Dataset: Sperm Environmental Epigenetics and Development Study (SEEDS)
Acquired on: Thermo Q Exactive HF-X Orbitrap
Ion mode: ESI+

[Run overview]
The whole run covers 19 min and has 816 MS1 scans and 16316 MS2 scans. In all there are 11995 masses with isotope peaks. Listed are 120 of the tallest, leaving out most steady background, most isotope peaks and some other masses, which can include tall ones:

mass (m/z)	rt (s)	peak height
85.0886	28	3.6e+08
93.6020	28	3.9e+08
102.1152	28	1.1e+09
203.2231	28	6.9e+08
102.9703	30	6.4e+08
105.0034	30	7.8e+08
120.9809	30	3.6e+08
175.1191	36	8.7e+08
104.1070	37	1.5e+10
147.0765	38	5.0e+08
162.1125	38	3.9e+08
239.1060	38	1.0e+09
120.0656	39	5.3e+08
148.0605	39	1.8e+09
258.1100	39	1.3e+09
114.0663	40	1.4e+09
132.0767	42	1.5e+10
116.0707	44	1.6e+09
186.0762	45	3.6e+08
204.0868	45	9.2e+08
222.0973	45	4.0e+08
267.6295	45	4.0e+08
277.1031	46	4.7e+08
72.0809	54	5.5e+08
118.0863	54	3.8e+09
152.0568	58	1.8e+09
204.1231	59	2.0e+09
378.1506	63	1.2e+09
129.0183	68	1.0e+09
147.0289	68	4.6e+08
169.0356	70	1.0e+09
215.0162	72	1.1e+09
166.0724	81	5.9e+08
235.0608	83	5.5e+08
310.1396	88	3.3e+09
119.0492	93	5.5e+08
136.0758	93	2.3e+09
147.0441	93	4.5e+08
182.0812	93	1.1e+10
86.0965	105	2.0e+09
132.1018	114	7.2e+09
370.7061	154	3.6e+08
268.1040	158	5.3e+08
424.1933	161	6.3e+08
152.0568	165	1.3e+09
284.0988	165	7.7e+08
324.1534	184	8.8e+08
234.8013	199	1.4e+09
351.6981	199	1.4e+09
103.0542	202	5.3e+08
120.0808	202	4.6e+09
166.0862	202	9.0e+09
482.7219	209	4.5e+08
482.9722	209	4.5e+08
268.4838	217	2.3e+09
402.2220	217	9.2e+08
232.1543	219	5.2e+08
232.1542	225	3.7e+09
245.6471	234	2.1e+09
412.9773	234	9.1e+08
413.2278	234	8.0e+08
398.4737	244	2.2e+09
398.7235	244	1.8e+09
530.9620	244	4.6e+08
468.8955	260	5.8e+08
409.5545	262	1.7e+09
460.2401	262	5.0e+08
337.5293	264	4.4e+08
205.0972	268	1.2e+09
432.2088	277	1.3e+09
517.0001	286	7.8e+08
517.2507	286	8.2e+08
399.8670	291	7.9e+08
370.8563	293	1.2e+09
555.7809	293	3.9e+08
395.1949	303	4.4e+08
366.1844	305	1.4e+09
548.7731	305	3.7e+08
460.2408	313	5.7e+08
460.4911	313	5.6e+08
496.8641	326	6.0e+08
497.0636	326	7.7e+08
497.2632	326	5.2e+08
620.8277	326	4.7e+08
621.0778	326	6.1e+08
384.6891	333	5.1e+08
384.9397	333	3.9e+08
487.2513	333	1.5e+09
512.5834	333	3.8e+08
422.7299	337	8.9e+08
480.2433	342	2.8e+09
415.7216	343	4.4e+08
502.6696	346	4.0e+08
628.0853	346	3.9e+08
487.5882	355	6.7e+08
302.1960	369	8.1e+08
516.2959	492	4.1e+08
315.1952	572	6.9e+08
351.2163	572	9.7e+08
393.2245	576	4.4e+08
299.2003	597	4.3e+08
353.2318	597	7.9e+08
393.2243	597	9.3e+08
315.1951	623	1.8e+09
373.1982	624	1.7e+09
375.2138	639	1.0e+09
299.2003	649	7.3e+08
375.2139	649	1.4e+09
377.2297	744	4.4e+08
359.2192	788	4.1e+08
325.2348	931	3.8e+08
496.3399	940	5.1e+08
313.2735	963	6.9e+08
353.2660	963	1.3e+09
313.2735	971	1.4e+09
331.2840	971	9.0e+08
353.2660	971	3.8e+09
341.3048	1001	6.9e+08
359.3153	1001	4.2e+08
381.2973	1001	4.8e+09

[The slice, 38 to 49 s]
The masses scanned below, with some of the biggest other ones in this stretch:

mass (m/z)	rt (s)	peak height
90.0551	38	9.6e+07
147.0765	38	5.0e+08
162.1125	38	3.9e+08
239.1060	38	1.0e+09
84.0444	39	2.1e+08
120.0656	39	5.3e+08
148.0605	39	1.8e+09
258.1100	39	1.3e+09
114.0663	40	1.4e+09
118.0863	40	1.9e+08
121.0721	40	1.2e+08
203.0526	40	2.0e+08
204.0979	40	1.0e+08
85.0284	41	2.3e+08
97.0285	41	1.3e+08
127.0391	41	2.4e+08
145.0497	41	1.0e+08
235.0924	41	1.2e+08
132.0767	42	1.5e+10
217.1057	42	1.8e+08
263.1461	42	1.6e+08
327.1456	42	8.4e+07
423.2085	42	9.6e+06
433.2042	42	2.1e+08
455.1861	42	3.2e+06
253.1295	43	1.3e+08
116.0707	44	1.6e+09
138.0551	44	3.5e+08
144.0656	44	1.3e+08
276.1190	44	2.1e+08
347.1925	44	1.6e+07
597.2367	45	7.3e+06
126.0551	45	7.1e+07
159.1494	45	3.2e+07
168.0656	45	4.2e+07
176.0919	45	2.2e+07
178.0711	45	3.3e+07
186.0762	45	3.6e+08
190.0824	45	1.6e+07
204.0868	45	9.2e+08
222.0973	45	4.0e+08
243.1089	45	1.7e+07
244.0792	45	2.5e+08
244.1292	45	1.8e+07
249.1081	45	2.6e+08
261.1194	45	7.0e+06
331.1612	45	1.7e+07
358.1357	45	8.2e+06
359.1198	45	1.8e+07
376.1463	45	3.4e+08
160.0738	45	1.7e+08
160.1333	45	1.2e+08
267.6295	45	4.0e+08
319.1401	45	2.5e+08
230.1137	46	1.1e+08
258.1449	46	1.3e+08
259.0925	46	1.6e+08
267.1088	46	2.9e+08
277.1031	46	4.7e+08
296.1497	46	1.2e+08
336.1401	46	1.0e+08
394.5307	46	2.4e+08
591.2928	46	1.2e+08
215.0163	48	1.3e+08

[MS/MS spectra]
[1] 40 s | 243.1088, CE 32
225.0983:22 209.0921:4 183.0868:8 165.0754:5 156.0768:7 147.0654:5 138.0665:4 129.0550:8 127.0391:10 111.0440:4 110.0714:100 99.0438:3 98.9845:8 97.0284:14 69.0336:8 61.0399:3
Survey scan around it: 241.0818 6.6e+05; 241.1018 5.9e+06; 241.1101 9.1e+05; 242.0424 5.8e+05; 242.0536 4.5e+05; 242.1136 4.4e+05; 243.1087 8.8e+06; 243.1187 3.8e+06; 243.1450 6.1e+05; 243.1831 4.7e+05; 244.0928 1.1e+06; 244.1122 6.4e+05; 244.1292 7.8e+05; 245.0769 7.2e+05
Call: The ion is C9H15N4O4+. Estimated probability 1.00. Class: Carboxylic acids and derivatives.
Assigned peaks:
- 69.0336 C4H5O+
- 97.0284 C5H5O2+
- 110.0714 C5H8N3+
- 127.0391 C6H7O3+
- 129.0550 C6H9O3+
- 138.0665 C6H8N3O+
- 147.0654 C6H11O4+ (C3H4N4 lost)
- 156.0768 C6H10N3O2+ (C3H5NO2 lost)
- 225.0983 C9H13N4O3+ (H2O lost)

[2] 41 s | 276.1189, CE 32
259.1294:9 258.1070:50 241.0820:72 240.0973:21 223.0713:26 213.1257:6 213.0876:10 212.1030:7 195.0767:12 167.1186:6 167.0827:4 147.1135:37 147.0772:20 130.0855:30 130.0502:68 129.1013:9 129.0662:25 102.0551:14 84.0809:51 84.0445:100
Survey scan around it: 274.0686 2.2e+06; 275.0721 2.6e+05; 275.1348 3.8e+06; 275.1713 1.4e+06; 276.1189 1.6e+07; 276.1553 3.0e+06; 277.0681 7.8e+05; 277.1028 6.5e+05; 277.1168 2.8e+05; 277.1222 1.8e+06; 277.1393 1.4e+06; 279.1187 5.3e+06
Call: The ion is C10H18N3O6+. Estimated probability 1.00. Class: Carboxylic acids and derivatives.
Assigned peaks:
- 84.0445 C4H6NO+
- 84.0809 C5H10N+
- 102.0551 C4H8NO2+
- 129.0662 C5H9N2O2+
- 130.0502 C5H8NO3+
- 130.0855 C6H12NO2+
- 147.0772 C5H11N2O3+
- 147.1135 C6H15N2O2+
- 167.1186 C9H15N2O+
- 195.0767 C9H11N2O3+
- 212.1030 C9H14N3O3+ (CH2O2 + H2O lost)
- 213.0876 C9H13N2O4+ (CH5NO2 lost)
- 223.0713 C10H11N2O4+ (2 H2O + NH3 lost)
- 240.0973 C10H14N3O4+ (2 H2O lost)
- 241.0820 C10H13N2O5+ (H2O + NH3 lost)

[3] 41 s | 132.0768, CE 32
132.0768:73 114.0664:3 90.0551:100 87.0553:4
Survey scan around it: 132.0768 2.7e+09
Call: [M+H]+ of C4H9N3O2, probably Creatine, CN(CC(=O)O)C(=N)N. Estimated probability 0.86. Class: Carboxylic acids and derivatives.
Ranked candidates for C4H9N3O2 [M+H]+:
- Creatine, CN(CC(=O)O)C(=N)N (86%)
- none of these (14%)
Assigned peaks:
- 90.0551 C3H8NO2+ (CH2N2 lost)
- 132.0768 C4H10N3O2+ (precursor)

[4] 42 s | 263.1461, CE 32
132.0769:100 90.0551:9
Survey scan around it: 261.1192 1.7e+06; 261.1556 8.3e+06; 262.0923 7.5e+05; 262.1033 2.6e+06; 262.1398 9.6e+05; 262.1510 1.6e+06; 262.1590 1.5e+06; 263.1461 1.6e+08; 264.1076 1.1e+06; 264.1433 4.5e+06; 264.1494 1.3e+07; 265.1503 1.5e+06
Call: Appears at about the same time as scan 3, and the two masses fit one molecule, C4H9N3O2, as [M+H]+ there and [2M+H]+ here. That would make the ion C8H19N6O4+.
Assigned peaks:
- 90.0551 C3H8NO2+
- 132.0769 C4H10N3O2+

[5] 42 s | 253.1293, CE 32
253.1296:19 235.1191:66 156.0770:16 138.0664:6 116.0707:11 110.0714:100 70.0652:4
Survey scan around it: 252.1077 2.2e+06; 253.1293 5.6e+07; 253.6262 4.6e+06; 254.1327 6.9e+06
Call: [M+H]+ of C11H16N4O3; a weak lead is Histidylproline, NC(Cc1c[nH]cn1)C(=O)N1CCCC1C(=O)O or something close to it. Estimated probability 0.54. Class: Carboxylic acids and derivatives.
Assigned peaks:
- 110.0714 C5H8N3+
- 116.0707 C5H10NO2+
- 138.0664 C6H8N3O+
- 156.0770 C6H10N3O2+ (C5H7NO lost)
- 235.1191 C11H15N4O2+ (H2O lost)
- 253.1296 C11H17N4O3+ (precursor)

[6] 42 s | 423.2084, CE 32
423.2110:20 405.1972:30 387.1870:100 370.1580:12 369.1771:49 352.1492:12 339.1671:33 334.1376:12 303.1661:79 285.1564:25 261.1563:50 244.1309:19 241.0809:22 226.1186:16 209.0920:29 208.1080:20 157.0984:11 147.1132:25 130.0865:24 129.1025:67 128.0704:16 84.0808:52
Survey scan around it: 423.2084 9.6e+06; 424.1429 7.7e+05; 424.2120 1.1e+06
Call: Tentative composition C16H31N4O9+. Estimated probability 0.62.
Assigned peaks:
- 84.0808 C5H10N+
- 128.0704 C6H10NO2+
- 129.1025 C6H13N2O+
- 130.0865 C6H12NO2+
- 147.1132 C6H15N2O2+
- 208.1080 C10H14N3O2+
- 209.0920 C10H13N2O3+
- 226.1186 C10H16N3O3+
- 261.1563 C10H21N4O4+
- 285.1564 C12H21N4O4+
- 303.1661 C12H23N4O5+
- 334.1376 C13H22N2O8+•
- 339.1671 C15H23N4O5+
- 369.1771 C16H25N4O6+ (3 H2O lost)
- 387.1870 C16H27N4O7+ (2 H2O lost)
- 405.1972 C16H29N4O8+ (H2O lost)
- 423.2110 C16H31N4O9+ (precursor)

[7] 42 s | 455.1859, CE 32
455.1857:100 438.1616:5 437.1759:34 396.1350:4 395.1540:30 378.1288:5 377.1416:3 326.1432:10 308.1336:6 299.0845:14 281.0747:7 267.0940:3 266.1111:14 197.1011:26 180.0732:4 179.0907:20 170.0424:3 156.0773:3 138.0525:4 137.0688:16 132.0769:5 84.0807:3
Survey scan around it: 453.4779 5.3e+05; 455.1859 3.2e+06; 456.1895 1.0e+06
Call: [M+Na]+ of C16H28N6O8; a weak lead is glutamylglutamylarginine, NC(N)=NCCCC(NC(=O)C(CCC(=O)O)NC(=O)C(N)CCC(=O)O)C(=O)O or something close to it. Estimated probability 0.50.
Ranked candidates for C16H28N6O8 [M+Na]+:
- glutamylglutamylarginine, NC(N)=NCCCC(NC(=O)C(CCC(=O)O)NC(=O)C(N)CCC(=O)O)C(=O)O (13%)
- none of these (87%)
Assigned peaks:
- 84.0807 C5H10N+
- 132.0769 C4H10N3O2+
- 137.0688 C5H10N2NaO+
- 138.0525 C5H9NNaO2+
- 156.0773 C6H10N3O2+
- 170.0424 C5H9NNaO4+
- 197.1011 C6H14N4NaO2+
- 266.1111 C10H17N3NaO4+
- 267.0940 C7H15N4O7+
- 281.0747 C10H14N2NaO6+
- 299.0845 C10H16N2NaO7+
- 326.1432 C11H21N5NaO5+
- 377.1416 C12H21N6O8+ (C4H7Na lost)
- 378.1288 C15H21N3NaO7+ (CH7N3O lost)
- 395.1540 C15H24N4NaO7+ (CH4N2O lost)
- 437.1759 C16H26N6NaO7+ (H2O lost)
- 438.1616 C16H25N5NaO8+ (NH3 lost)
- 455.1857 C16H28N6NaO8+ (precursor)

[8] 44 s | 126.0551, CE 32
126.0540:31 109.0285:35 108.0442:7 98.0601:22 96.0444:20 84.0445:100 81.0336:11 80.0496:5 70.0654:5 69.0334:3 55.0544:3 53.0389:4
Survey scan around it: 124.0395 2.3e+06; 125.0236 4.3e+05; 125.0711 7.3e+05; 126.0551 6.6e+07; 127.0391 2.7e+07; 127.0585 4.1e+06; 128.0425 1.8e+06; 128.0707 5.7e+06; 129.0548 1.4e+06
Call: The ion is C6H8NO2+. May be an in-source fragment. Estimated probability 1.00.
Assigned peaks:
- 70.0654 C4H8N+ (C2O2 lost)
- 80.0496 C5H6N+ (CH2O2 lost)
- 81.0336 C5H5O+ (CH3NO lost)
- 84.0445 C4H6NO+ (C2H2O lost)
- 96.0444 C5H6NO+ (CH2O lost)
- 98.0601 C5H8NO+ (CO lost)
- 108.0442 C6H6NO+ (H2O lost)
- 109.0285 C6H5O2+ (NH3 lost)
- 126.0540 C6H8NO2+ (precursor)

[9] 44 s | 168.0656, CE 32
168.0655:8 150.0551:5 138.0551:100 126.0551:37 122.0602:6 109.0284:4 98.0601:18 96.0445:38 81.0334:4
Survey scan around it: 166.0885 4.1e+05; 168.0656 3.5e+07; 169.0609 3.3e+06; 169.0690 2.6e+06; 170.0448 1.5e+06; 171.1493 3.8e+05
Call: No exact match. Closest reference: N-acetylglucosamine, CC(O)=NC1C(O)OC(CO)C(O)C1O ([M+H-2H2O]+ 186.0761), shifted by -18.0106 (-H2O). Ion formula C8H10NO3+. The link is tentative.
Assigned peaks:
- 81.0334 C5H5O+ (C3H5NO2 lost)
- 96.0445 C5H6NO+ (C3H4O2 lost)
- 98.0601 C5H8NO+ (C3H2O2 lost)
- 109.0284 C6H5O2+ (C2H5NO lost)
- 126.0551 C6H8NO2+ (C2H2O lost)
- 138.0551 C7H8NO2+ (CH2O lost)
- 150.0551 C8H8NO2+ (H2O lost)
- 168.0655 C8H10NO3+ (precursor)

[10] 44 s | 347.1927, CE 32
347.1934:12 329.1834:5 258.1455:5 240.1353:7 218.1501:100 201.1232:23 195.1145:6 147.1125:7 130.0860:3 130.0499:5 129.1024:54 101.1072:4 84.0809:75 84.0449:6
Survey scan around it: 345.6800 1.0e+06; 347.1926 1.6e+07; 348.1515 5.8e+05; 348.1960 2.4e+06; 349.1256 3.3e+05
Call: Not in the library, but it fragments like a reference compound (NC(CCCCNC(=O)CCC(N)C(=O)O)C(=O)O) offset by +71.0371 = +C3H5NO. So [M+H]+ of C14H26N4O6. The formula is firmer than the structure.
Assigned peaks:
- 84.0449 C4H6NO+
- 84.0809 C5H10N+
- 101.1072 C5H13N2+
- 129.1024 C6H13N2O+
- 130.0499 C5H8NO3+
- 130.0860 C6H12NO2+
- 147.1125 C6H15N2O2+
- 201.1232 C9H17N2O3+
- 218.1501 C9H20N3O3+
- 240.1353 C11H18N3O3+
- 258.1455 C11H20N3O4+ (C3H7NO2 lost)
- 329.1834 C14H25N4O5+ (H2O lost)
- 347.1934 C14H27N4O6+ (precursor)

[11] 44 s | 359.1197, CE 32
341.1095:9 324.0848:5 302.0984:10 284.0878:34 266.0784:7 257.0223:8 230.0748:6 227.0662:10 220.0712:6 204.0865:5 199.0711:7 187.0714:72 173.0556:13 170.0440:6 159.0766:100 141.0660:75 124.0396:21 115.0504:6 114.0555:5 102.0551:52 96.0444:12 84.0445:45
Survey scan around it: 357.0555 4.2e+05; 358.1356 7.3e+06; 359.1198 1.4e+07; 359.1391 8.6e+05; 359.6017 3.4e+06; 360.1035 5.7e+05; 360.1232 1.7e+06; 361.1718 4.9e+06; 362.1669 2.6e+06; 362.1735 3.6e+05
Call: The ion is C13H19N4O8+. Estimated probability 0.94.
Ranked candidates for C13H20N4O9 [M+H-H2O]+:
- NCC(=O)NC(CCC(=O)O)C(=O)NC(CC(=O)O)C(=O)NCC(=O)O (in silico) (15%)
- none of these (85%)
Assigned peaks:
- 84.0445 C4H6NO+
- 96.0444 C5H6NO+
- 102.0551 C4H8NO2+
- 114.0555 C5H8NO2+
- 115.0504 C4H7N2O2+
- 124.0396 C6H6NO2+
- 141.0660 C6H9N2O2+
- 159.0766 C6H11N2O3+
- 173.0556 C6H9N2O4+
- 187.0714 C7H11N2O4+
- 199.0711 C8H11N2O4+
- 204.0865 C8H14NO5+
- 220.0712 C10H10N3O3+
- 227.0662 C9H11N2O5+
- 266.0784 C11H12N3O5+ (C2H7NO3 lost)
- 284.0878 C11H14N3O6+ (C2H5NO2 lost)
- 302.0984 C11H16N3O7+ (C2H3NO lost)
- 341.1095 C13H17N4O7+ (H2O lost)

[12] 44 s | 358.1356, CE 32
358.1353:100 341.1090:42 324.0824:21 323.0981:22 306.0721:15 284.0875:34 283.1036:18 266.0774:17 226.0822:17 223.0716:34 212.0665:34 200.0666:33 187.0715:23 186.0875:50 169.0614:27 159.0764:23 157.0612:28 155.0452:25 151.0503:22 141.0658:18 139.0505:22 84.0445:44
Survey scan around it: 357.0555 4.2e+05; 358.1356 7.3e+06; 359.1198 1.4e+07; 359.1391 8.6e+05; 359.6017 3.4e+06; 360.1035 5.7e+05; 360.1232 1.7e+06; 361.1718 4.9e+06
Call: The ion is C13H20N5O7+. Estimated probability 0.93.
Assigned peaks:
- 84.0445 C4H6NO+
- 139.0505 C6H7N2O2+
- 141.0658 C6H9N2O2+
- 151.0503 C7H7N2O2+
- 155.0452 C6H7N2O3+
- 157.0612 C6H9N2O3+
- 159.0764 C6H11N2O3+
- 169.0614 C7H9N2O3+
- 186.0875 C7H12N3O3+
- 187.0715 C7H11N2O4+
- 200.0666 C7H10N3O4+
- 212.0665 C8H10N3O4+
- 223.0716 C10H11N2O4+
- 226.0822 C9H12N3O4+
- 266.0774 C11H12N3O5+ (C2H8N2O2 lost)
- 283.1036 C11H15N4O5+ (C2H5NO2 lost)
- 284.0875 C11H14N3O6+ (C2H6N2O lost)
- 323.0981 C13H15N4O6+ (H2O + NH3 lost)
- 341.1090 C13H17N4O7+ (NH3 lost)
- 358.1353 C13H20N5O7+ (precursor)

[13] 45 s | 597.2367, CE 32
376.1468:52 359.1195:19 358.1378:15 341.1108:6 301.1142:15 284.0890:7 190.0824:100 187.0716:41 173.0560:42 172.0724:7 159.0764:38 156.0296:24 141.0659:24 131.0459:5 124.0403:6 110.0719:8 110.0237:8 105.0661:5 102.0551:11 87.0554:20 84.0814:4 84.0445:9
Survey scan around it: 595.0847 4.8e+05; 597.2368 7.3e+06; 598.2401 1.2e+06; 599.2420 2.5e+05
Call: Fragments with one fitting formula: 173.0560 C6H9N2O4+, 159.0764 C6H11N2O3+, 156.0296 C6H6NO4+, 141.0659 C6H9N2O2+, 110.0237 C5H4NO2+, 102.0551 C4H8NO2+, 87.0554 C3H7N2O+, 84.0445 C4H6NO+. Formula: undetermined. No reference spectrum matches.

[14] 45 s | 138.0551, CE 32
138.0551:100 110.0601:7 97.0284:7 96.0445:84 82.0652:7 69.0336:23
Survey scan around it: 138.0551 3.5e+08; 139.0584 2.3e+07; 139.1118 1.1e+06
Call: The ion is C7H8NO2+. Estimated probability 1.00.
Assigned peaks:
- 69.0336 C4H5O+ (C3H3NO lost)
- 82.0652 C5H8N+ (C2O2 lost)
- 96.0445 C5H6NO+ (C2H2O lost)
- 97.0284 C5H5O2+ (C2H3N lost)
- 110.0601 C6H8NO+ (CO lost)
- 138.0551 C7H8NO2+ (precursor)

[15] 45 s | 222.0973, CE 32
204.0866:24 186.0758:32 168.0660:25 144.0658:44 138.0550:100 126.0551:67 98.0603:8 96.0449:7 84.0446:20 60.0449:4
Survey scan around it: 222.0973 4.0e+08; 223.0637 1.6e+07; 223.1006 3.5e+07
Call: Putatively N-acetylglucosamine (C8H15NO6, [M+H]+): CC(O)=NC1C(O)OC(CO)C(O)C1O The isomer N-Acetyl-D-Mannosamine (CC(O)=NC(C=O)C(O)C(O)C(O)CO) fits about as well. (Organooxygen compounds).
Assigned peaks:
- 60.0449 C2H6NO+
- 84.0446 C4H6NO+
- 96.0449 C5H6NO+
- 98.0603 C5H8NO+
- 126.0551 C6H8NO2+
- 138.0550 C7H8NO2+
- 144.0658 C6H10NO3+ (C2H6O3 lost)
- 168.0660 C8H10NO3+ (3 H2O lost)
- 186.0758 C8H12NO4+ (2 H2O lost)
- 204.0866 C8H14NO5+ (H2O lost)

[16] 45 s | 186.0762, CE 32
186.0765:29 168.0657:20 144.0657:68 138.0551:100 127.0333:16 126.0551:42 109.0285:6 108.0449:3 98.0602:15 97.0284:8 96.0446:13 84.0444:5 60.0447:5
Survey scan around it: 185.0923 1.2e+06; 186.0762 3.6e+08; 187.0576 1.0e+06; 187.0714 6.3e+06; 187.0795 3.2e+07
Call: Elutes with scan 15, and the two masses fit one molecule, C8H15NO6, as [M+H]+ there and [M+H-2H2O]+ here. That would make the ion C8H12NO4+.
Assigned peaks:
- 60.0447 C2H6NO+
- 84.0444 C4H6NO+
- 96.0446 C5H6NO+ (C3H6O3 lost)
- 97.0284 C5H5O2+ (C3H7NO2 lost)
- 98.0602 C5H8NO+ (C3H4O3 lost)
- 109.0285 C6H5O2+ (C2H7NO2 lost)
- 126.0551 C6H8NO2+ (C2H4O2 lost)
- 138.0551 C7H8NO2+ (CH4O2 lost)
- 144.0657 C6H10NO3+ (C2H2O lost)
- 168.0657 C8H10NO3+ (H2O lost)
- 186.0765 C8H12NO4+ (precursor)

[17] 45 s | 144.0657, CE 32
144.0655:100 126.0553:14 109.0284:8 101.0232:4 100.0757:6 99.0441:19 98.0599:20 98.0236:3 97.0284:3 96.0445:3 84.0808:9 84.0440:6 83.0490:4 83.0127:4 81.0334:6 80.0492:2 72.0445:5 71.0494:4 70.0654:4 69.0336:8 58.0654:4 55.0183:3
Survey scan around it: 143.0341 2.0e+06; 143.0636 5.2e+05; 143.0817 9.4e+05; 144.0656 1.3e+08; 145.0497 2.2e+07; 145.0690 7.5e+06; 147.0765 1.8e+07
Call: Appears at about the same time as scan 15, whose fragments include this mass, so it may be a piece broken off in the ion source. From this scan alone: The ion is C6H10NO3+. May be an in-source fragment. Estimated probability 0.99.
Assigned peaks:
- 55.0183 C3H3O+ (C3H7NO2 lost)
- 58.0654 C3H8N+ (C3H2O3 lost)
- 69.0336 C4H5O+ (C2H5NO2 lost)
- 70.0654 C4H8N+ (C2H2O3 lost)
- 71.0494 C4H7O+ (C2H3NO2 lost)
- 72.0445 C3H6NO+ (C3H4O2 lost)
- 80.0492 C5H6N+ (CH2O2 + H2O lost)
- 81.0334 C5H5O+ (CH5NO2 lost)
- 83.0127 C4H3O2+ (C2H7NO lost)
- 83.0490 C5H7O+ (CH3NO2 lost)
- 84.0440 C4H6NO+ (C2H4O2 lost)
- 96.0445 C5H6NO+ (CH4O2 lost)
- 97.0284 C5H5O2+ (CH5NO lost)
- 98.0236 C4H4NO2+ (C2H6O lost)
- 98.0599 C5H8NO+ (CH2O2 lost)
- 99.0441 C5H7O2+ (CH3NO lost)
- 100.0757 C5H10NO+ (CO2 lost)
- 101.0232 C4H5O3+ (C2H5N lost)
- 109.0284 C6H5O2+ (H2O + NH3 lost)
- 126.0553 C6H8NO2+ (H2O lost)
- 144.0655 C6H10NO3+ (precursor)

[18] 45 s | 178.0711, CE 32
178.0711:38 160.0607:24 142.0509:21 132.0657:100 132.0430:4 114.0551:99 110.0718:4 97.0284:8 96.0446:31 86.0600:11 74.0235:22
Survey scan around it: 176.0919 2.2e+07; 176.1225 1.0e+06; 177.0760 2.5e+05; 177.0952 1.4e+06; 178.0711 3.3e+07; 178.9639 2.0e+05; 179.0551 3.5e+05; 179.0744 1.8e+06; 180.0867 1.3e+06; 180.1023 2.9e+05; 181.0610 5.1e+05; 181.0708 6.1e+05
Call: The ion is C6H12NO5+. Estimated probability 1.00. Class: Carboxylic acids and derivatives.
Assigned peaks:
- 74.0235 C2H4NO2+
- 86.0600 C4H8NO+ (C2H4O4 lost)
- 96.0446 C5H6NO+
- 97.0284 C5H5O2+
- 114.0551 C5H8NO2+ (CH2O2 + H2O lost)
- 132.0657 C5H10NO3+ (CH2O2 lost)
- 142.0509 C6H8NO3+ (2 H2O lost)
- 160.0607 C6H10NO4+ (H2O lost)
- 178.0711 C6H12NO5+ (precursor)

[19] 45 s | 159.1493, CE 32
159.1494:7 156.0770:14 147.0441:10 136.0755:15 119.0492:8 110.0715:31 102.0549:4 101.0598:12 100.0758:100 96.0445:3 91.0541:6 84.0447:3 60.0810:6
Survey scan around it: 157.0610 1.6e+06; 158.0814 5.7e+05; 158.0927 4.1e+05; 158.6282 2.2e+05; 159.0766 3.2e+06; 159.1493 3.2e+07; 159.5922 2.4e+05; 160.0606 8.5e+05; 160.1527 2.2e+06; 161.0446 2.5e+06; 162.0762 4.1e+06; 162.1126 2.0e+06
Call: Tentative composition C8H19N2O+. Estimated probability 0.82.
Assigned peaks:
- 60.0810 C3H10N+ (C5H9NO lost)
- 100.0758 C5H10NO+ (C3H9N lost)
- 159.1494 C8H19N2O+ (precursor)

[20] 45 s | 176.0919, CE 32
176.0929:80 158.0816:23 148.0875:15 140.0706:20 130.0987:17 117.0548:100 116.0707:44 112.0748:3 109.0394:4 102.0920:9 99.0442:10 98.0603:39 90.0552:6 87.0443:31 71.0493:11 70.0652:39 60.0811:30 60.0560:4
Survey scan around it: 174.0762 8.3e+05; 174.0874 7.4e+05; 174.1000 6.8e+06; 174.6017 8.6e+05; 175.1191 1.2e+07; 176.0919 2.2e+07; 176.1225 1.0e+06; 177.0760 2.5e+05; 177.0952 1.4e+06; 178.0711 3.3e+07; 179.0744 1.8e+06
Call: Likely formula C7H13NO4 ([M+H]+, ion C7H14NO4+). Estimated probability 0.94. Class: Carboxylic acids and derivatives.
Ranked candidates for C7H13NO4 [M+H]+:
- Spermidic acid, O=C(O)CCCNCCC(=O)O (27%)
- CC(CC(=O)O)NC(C)C(=O)O (11%)
- none of these (62%)
Assigned peaks:
- 60.0811 C3H10N+
- 70.0652 C4H8N+
- 71.0493 C4H7O+
- 87.0443 C4H7O2+ (C3H7NO2 lost)
- 90.0552 C3H8NO2+ (C4H6O2 lost)
- 98.0603 C5H8NO+ (C2H6O3 lost)
- 99.0442 C5H7O2+ (C2H7NO2 lost)
- 102.0920 C5H12NO+ (C2H2O3 lost)
- 116.0707 C5H10NO2+ (C2H4O2 lost)
- 117.0548 C5H9O3+ (C2H5NO lost)
- 140.0706 C7H10NO2+ (2 H2O lost)
- 158.0816 C7H12NO3+ (H2O lost)
- 176.0929 C7H14NO4+ (precursor)

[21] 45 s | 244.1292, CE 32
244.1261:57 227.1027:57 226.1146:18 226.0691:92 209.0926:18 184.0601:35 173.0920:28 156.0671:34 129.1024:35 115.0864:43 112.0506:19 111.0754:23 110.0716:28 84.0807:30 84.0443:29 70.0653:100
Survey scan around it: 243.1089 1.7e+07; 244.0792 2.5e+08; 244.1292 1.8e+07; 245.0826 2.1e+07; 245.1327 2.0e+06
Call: The ion is C10H18N3O4+. Estimated probability 0.94.
Assigned peaks:
- 70.0653 C4H8N+
- 84.0443 C4H6NO+
- 84.0807 C5H10N+
- 110.0716 C5H8N3+
- 112.0506 C4H6N3O+
- 115.0864 C5H11N2O+
- 129.1024 C6H13N2O+
- 173.0920 C7H13N2O3+ (C3H5NO lost)
- 184.0601 C8H10NO4+ (C2H8N2 lost)
- 209.0926 C10H13N2O3+ (H2O + NH3 lost)
- 227.1027 C10H15N2O4+ (NH3 lost)

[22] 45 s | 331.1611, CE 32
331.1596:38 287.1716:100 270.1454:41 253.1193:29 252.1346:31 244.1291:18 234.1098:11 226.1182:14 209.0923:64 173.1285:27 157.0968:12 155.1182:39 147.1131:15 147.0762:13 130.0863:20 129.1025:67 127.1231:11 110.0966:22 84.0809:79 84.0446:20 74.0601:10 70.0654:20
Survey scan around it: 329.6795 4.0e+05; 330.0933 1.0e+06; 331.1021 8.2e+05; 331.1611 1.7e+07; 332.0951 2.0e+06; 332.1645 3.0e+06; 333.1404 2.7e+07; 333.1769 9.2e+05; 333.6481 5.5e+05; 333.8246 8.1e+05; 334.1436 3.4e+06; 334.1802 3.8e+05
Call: Tentative composition C13H23N4O6+. Estimated probability 0.81.
Assigned peaks:
- 70.0654 C4H8N+
- 74.0601 C3H8NO+
- 84.0446 C4H6NO+
- 84.0809 C5H10N+
- 110.0966 C7H12N+
- 127.1231 C7H15N2+
- 129.1025 C6H13N2O+
- 130.0863 C6H12NO2+
- 147.0762 C5H11N2O3+
- 147.1131 C6H15N2O2+
- 155.1182 C8H15N2O+
- 157.0968 C7H13N2O2+
- 173.1285 C8H17N2O2+
- 209.0923 C10H13N2O3+
- 226.1182 C10H16N3O3+
- 244.1291 C10H18N3O4+ (C3H5NO2 lost)
- 252.1346 C12H18N3O3+ (CH5NO3 lost)
- 253.1193 C12H17N2O4+ (CH6N2O2 lost)
- 270.1454 C12H20N3O4+ (CH3NO2 lost)
- 287.1716 C12H23N4O4+ (CO2 lost)
- 331.1596 C13H23N4O6+ (precursor)

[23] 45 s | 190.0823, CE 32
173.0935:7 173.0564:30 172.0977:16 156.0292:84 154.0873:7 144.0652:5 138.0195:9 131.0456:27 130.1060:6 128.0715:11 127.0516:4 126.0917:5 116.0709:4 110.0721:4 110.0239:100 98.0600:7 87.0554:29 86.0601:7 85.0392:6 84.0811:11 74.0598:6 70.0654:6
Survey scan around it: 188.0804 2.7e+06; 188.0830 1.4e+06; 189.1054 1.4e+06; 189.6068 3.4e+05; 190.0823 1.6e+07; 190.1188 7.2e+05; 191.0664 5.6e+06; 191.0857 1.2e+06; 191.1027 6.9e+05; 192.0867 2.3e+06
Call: [M+H]+ of C6H11N3O4; a weak lead is Asn-Gly, NC(=O)CC(N)C(=O)NCC(=O)O or something close to it. Estimated probability 0.63. Class: Carboxylic acids and derivatives.
Assigned peaks:
- 70.0654 C4H8N+
- 74.0598 C3H8NO+
- 84.0811 C5H10N+
- 85.0392 C3H5N2O+
- 86.0601 C4H8NO+
- 87.0554 C3H7N2O+
- 98.0600 C5H8NO+ (CH4N2O3 lost)
- 110.0239 C5H4NO2+
- 110.0721 C5H8N3+ (CH4O4 lost)
- 116.0709 C5H10NO2+ (CH2N2O2 lost)
- 131.0456 C4H7N2O3+ (C2H5NO lost)
- 173.0564 C6H9N2O4+ (NH3 lost)

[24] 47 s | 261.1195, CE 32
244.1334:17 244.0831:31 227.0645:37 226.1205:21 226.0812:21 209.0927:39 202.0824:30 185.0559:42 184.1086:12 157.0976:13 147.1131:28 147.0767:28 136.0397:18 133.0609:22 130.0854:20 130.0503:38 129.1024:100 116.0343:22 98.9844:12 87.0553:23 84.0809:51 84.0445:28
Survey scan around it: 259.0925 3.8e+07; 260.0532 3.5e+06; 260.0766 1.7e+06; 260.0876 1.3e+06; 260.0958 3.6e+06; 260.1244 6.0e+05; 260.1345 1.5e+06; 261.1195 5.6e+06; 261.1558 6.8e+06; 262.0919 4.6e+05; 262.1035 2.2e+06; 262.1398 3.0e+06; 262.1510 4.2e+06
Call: Likely formula C9H16N4O5 ([M+H]+, ion C9H17N4O5+). Estimated probability 0.99. Class: Carboxylic acids and derivatives.
Ranked candidates for C9H16N4O5 [M+H]+:
- Asn-Gln, NC(=O)CCC(NC(=O)C(N)CC(N)=O)C(=O)O (22%)
- Glutaminyl-asparagine, NC(=O)CCC(N)C(=O)NC(CC(N)=O)C(=O)O (3%)
- none of these (75%)
Assigned peaks:
- 84.0445 C4H6NO+
- 84.0809 C5H10N+
- 87.0553 C3H7N2O+
- 116.0343 C4H6NO3+
- 129.1024 C6H13N2O+
- 130.0503 C5H8NO3+
- 133.0609 C4H9N2O3+
- 136.0397 C7H6NO2+
- 147.0767 C5H11N2O3+
- 147.1131 C6H15N2O2+
- 157.0976 C7H13N2O2+
- 184.1086 C8H14N3O2+ (CH3NO3 lost)
- 185.0559 C7H9N2O4+ (C2H8N2O lost)
- 202.0824 C7H12N3O4+ (C2H5NO lost)

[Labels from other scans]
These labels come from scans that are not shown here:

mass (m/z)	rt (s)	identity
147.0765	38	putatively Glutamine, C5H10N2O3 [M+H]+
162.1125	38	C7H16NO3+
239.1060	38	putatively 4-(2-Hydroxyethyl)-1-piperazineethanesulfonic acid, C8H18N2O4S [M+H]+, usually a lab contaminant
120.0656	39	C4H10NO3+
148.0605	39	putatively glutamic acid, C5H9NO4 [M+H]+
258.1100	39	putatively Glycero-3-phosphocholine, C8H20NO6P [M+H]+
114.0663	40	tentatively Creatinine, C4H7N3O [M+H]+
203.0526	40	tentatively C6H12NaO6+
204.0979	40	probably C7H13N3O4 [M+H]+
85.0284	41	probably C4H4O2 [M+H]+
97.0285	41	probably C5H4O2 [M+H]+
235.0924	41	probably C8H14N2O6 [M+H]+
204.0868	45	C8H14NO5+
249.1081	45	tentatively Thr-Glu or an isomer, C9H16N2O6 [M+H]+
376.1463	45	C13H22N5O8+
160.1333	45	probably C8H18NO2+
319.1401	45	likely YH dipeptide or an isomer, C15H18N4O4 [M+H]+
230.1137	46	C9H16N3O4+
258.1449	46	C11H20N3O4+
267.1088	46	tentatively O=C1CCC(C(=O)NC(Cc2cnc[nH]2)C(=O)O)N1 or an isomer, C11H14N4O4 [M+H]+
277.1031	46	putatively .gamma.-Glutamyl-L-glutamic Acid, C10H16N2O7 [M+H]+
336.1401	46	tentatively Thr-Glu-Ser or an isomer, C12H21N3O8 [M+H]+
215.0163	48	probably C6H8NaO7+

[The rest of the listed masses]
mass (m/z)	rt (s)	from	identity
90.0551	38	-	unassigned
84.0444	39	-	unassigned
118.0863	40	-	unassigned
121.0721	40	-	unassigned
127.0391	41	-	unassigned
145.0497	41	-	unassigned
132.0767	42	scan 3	likely Creatine, C4H9N3O2 [M+H]+
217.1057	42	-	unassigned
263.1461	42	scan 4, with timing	probably [2M+H]+ of the molecule that gives 132.0767 (likely Creatine)
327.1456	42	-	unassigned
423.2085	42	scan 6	tentatively C16H31N4O9+
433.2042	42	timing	probably [M+H]+ of the molecule that gives 455.1861 (tentatively glutamylglutamylarginine or an isomer)
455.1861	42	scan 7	tentatively glutamylglutamylarginine or an isomer, C16H28N6O8 [M+Na]+
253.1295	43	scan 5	tentatively Histidylproline or an isomer, C11H16N4O3 [M+H]+
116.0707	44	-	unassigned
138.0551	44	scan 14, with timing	C7H8NO2+, probably an in-source fragment of the molecule that gives 222.0973 (putatively N-acetylglucosamine or an isomer)
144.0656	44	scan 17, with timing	C6H10NO3+, probably an in-source fragment of the molecule that gives 222.0973 (putatively N-acetylglucosamine or an isomer)
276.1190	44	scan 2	C10H18N3O6+
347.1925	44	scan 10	probably C14H26N4O6 [M+H]+
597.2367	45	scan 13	unassigned
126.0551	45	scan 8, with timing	C6H8NO2+, probably an in-source fragment of the molecule that gives 222.0973 (putatively N-acetylglucosamine or an isomer)
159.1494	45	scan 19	tentatively C8H19N2O+
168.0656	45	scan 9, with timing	C8H10NO3+, probably an in-source fragment of the molecule that gives 222.0973 (putatively N-acetylglucosamine or an isomer)
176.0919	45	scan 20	probably C7H13NO4 [M+H]+
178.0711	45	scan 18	C6H12NO5+
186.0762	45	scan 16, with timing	probably [M+H-2H2O]+ of the molecule that gives 222.0973 (putatively N-acetylglucosamine or an isomer)
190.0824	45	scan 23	tentatively Asn-Gly or an isomer, C6H11N3O4 [M+H]+
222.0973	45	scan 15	putatively N-acetylglucosamine or an isomer, C8H15NO6 [M+H]+
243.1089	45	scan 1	C9H15N4O4+
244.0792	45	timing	probably [M+Na]+ of the molecule that gives 222.0973 (putatively N-acetylglucosamine or an isomer)
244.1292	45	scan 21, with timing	C10H18N3O4+, probably an in-source fragment of the molecule that gives 331.1612 (tentatively C13H23N4O6+)
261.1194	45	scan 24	probably C9H16N4O5 [M+H]+
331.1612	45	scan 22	tentatively C13H23N4O6+
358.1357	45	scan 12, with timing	probably [M+H-H2O]+ of the molecule that gives 376.1463 (C13H21N5O8)
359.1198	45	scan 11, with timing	probably [M+H-NH3]+ of the molecule that gives 376.1463 (C13H21N5O8)
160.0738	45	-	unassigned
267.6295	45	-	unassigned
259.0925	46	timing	probably [M+H-H2O]+ of the molecule that gives 277.1031 (putatively .gamma.-Glutamyl-L-glutamic Acid)
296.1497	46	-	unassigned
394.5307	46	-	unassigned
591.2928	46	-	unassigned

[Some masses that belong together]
- At 42 s, 2 masses probably come from one molecule, likely Creatine (C4H9N3O2): 132.0767 [M+H]+ and 263.1461 [2M+H]+.
- At 42 s, 2 masses probably come from one molecule, tentatively glutamylglutamylarginine or an isomer (C16H28N6O8): 455.1861 [M+Na]+ and 433.2042 [M+H]+.
- At 45 s, 7 masses probably come from one molecule, putatively N-acetylglucosamine or an isomer (C8H15NO6): 222.0973 [M+H]+, 244.0792 [M+Na]+, 186.0762 [M+H-2H2O]+, 126.0551 fragment, 138.0551 fragment, 144.0656 fragment and 168.0656 fragment.
- At 45 s, 3 masses probably come from one molecule, C13H21N5O8: 376.1463 [M+H]+, 358.1357 [M+H-H2O]+ and 359.1198 [M+H-NH3]+.
- At 46 s, 2 masses probably come from one molecule, putatively .gamma.-Glutamyl-L-glutamic Acid (C10H16N2O7): 277.1031 [M+H]+ and 259.0925 [M+H-H2O]+.